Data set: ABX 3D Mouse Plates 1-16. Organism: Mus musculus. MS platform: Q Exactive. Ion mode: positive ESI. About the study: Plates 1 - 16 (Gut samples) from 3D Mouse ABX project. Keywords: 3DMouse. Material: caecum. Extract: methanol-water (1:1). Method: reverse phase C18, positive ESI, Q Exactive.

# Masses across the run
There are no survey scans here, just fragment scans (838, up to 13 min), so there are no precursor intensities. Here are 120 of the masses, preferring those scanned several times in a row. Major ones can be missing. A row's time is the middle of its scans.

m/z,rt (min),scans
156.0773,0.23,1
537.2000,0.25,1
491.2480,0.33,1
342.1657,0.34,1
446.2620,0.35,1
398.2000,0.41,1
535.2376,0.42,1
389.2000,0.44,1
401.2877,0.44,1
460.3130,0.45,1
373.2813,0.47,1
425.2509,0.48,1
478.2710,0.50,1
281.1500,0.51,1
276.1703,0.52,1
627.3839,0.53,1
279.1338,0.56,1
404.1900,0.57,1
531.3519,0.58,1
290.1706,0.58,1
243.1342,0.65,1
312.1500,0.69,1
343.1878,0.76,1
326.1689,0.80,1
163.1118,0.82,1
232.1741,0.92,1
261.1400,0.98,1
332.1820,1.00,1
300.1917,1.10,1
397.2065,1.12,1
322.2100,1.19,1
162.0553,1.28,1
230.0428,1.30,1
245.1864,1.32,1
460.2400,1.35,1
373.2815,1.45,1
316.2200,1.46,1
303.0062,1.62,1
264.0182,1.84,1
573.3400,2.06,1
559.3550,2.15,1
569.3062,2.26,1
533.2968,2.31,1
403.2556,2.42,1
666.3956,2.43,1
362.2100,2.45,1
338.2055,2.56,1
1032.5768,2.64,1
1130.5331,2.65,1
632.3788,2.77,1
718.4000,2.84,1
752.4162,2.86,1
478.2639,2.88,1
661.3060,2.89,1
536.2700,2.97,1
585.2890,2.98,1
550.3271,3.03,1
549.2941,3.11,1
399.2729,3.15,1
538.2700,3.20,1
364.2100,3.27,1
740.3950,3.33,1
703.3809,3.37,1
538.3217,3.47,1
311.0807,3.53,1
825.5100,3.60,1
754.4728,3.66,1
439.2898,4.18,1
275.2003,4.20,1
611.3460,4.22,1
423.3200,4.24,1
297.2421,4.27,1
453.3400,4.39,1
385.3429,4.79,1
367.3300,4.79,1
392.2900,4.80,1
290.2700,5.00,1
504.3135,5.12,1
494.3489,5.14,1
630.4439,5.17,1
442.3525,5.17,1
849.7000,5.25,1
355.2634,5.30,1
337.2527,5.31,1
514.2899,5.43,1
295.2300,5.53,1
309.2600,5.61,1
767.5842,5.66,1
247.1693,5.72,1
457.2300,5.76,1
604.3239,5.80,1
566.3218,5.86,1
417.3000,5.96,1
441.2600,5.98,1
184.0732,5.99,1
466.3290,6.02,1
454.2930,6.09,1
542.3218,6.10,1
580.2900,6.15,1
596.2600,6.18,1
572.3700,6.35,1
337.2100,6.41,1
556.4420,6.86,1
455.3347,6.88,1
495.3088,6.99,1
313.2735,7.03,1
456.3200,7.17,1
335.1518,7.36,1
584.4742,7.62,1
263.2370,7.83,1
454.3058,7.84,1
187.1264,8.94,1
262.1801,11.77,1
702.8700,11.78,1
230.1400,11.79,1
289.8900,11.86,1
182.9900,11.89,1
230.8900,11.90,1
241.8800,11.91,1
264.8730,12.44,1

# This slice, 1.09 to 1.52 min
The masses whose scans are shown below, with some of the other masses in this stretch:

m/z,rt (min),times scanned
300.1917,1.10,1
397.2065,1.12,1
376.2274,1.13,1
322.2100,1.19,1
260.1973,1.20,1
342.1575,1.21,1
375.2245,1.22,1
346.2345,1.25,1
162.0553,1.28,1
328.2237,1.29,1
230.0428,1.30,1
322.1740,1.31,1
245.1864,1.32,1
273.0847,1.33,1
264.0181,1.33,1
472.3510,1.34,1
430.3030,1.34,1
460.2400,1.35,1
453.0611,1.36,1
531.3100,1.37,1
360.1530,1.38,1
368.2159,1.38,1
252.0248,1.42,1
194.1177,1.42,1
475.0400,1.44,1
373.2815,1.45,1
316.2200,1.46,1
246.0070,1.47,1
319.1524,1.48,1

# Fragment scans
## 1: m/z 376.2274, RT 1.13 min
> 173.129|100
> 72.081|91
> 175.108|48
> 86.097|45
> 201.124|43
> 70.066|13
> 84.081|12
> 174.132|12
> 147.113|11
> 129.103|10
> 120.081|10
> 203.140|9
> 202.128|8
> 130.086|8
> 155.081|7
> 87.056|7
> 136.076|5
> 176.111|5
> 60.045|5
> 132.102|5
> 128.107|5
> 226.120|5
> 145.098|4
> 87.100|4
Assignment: Ion C16H31N4O6+, likely [M+H]+ of C16H30N4O6; structure open. What was isolated is the M+1 isotope of that ion. Confidence 0.86.

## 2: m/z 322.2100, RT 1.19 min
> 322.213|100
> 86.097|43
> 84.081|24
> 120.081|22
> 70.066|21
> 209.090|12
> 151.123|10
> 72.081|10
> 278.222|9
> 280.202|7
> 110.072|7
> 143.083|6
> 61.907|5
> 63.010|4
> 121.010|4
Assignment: Fragments with one fitting formula: 151.123 C9H15N2+, 120.081 C8H10N+, 86.097 C5H12N+, 84.081 C5H10N+, 70.066 C4H8N+.

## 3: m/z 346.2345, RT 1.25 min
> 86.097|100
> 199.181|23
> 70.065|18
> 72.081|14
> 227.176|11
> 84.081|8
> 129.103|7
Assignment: [M+H]+ of C16H31N3O5; a weak lead is Leu-Leu-Thr, CC(C)CC(N)C(=O)NC(CC(C)C)C(=O)NC(C(=O)O)C(C)O or something close to it. Confidence 0.50. Class: Polypeptides.

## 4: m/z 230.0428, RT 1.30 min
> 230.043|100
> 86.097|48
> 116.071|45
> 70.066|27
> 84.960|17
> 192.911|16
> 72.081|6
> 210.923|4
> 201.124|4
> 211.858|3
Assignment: Ion formula probably C10H9NNaO4+. Another ion of the same compound would help confirm this.

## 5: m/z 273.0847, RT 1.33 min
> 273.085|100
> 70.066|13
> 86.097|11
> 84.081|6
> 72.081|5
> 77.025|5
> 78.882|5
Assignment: Ion formula probably C12H14N2NaO4+. Another ion of the same compound would help confirm this. Confidence 0.82.

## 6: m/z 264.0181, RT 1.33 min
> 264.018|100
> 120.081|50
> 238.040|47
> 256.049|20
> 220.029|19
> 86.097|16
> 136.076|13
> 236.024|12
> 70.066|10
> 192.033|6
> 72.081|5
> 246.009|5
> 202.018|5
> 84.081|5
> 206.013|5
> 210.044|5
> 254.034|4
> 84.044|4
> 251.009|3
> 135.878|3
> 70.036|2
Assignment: Losses from the precursor: CO to 236.024, CO2 to 220.029. Fragments with one fitting formula: 84.044 C4H6NO+, 70.066 C4H8N+.

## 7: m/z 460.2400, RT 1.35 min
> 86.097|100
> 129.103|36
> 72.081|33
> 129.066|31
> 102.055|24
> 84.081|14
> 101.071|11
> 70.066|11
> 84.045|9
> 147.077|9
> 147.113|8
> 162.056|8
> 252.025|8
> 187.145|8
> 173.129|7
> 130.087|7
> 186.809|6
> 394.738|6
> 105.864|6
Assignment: Ion C19H34N5O8+, likely [M+H]+ of C19H33N5O8; structure open. Confidence 0.78.

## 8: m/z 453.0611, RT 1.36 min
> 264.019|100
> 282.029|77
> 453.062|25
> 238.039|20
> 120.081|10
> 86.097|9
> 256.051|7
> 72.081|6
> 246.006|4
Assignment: Fragments with one fitting formula: 120.081 C8H10N+, 86.097 C5H12N+, 72.081 C4H10N+.

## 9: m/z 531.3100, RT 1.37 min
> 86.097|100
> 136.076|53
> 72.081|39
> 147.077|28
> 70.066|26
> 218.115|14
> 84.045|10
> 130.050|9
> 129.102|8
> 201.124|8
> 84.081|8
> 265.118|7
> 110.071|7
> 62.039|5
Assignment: Fragments with one fitting formula: 147.077 C5H11N2O3+, 136.076 C8H10NO+, 86.097 C5H12N+, 72.081 C4H10N+, 70.066 C4H8N+. Ranked ion formulas (unconfirmed): C26H47N2O7S+ 0.56.

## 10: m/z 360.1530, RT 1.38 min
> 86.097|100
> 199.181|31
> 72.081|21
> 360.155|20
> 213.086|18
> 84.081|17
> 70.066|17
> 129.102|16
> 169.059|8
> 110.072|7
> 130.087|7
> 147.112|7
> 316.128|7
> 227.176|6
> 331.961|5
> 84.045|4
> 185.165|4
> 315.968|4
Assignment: [M+Na]+ of C16H23N3O5; a weak lead is Thr-Ala-Phe, CC(NC(=O)C(N)C(C)O)C(=O)NC(Cc1ccccc1)C(=O)O or something close to it. Another ion of the same compound would help confirm this. Confidence 0.51.

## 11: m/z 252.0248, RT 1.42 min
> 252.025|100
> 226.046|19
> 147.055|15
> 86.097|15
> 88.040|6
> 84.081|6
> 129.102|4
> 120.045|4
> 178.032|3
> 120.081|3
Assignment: Fragments with one fitting formula: 88.040 C3H6NO2+.

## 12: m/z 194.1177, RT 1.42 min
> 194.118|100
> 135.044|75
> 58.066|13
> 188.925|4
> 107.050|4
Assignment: Losses from the precursor: C3H9N to 135.044. Tentatively (4-carboxyphenyl)methyl-trimethylazanium, C[N+](C)(C)Cc1ccc(C(=O)O)cc1 (C11H16NO2, [M]+). Confidence 0.58.
Ranked candidates for C11H16NO2 [M]+: 58% (4-carboxyphenyl)methyl-trimethylazanium, C[N+](C)(C)Cc1ccc(C(=O)O)cc1; 6% (3-carboxyphenyl)methyl-trimethylazanium, C[N+](C)(C)Cc1cccc(C(=O)O)c1; 36% none of these

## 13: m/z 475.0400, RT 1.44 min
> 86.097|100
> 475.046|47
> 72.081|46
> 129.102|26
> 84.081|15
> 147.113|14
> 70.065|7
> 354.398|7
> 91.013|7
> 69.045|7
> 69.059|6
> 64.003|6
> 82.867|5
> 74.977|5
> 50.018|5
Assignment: Fragments with one fitting formula: 147.113 C6H15N2O2+, 86.097 C5H12N+, 84.081 C5H10N+, 72.081 C4H10N+, 70.065 C4H8N+.

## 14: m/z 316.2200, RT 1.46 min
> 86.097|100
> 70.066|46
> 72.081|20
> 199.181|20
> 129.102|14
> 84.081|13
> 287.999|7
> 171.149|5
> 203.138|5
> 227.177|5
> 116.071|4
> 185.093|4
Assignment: Fragments with one fitting formula: 86.097 C5H12N+, 84.081 C5H10N+, 72.081 C4H10N+, 70.066 C4H8N+.

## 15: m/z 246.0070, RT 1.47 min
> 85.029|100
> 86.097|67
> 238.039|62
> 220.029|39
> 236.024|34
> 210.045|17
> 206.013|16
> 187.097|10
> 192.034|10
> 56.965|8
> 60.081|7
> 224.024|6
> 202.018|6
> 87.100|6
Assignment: Fragments with one fitting formula: 85.029 C4H5O2+.

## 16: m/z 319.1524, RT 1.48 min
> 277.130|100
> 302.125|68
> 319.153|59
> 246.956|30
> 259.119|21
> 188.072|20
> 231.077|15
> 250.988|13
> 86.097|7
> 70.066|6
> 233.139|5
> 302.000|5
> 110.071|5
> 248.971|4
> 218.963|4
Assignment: Ion formula probably C14H19N6O3+. This scan alone may not settle the call. Confidence 0.69.

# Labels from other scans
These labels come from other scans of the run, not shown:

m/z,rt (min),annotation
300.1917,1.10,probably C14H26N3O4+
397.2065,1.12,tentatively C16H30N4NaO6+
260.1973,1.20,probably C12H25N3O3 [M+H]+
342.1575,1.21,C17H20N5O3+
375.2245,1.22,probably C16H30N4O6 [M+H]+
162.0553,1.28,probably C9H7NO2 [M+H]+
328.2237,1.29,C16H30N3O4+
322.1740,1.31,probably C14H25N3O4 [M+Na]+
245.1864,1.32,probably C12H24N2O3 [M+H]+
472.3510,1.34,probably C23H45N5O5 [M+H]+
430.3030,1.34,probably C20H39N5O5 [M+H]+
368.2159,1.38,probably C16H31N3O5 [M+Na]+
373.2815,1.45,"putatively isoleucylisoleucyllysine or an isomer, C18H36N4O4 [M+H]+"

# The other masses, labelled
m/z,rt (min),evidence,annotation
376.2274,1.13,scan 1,perhaps an isotope peak of C16H31N4O6+
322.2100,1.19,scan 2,unassigned
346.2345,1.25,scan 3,"tentatively Leu-Leu-Thr or an isomer, C16H31N3O5 [M+H]+"
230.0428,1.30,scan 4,tentatively C10H9NNaO4+
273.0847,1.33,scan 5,tentatively C12H14N2NaO4+
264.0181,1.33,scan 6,unassigned
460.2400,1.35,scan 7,probably C19H33N5O8 [M+H]+
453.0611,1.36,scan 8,unassigned
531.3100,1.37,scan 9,unassigned
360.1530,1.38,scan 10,"tentatively Thr-Ala-Phe or an isomer, C16H23N3O5 [M+Na]+"
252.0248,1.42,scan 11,unassigned
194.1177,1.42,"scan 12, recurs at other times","tentatively (4-carboxyphenyl)methyl-trimethylazanium, C11H16NO2 [M]+, usually a lab contaminant (perhaps background, or a peak's tail)"
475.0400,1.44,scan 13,unassigned
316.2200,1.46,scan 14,unassigned
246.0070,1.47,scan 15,unassigned
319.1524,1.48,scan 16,tentatively C14H19N6O3+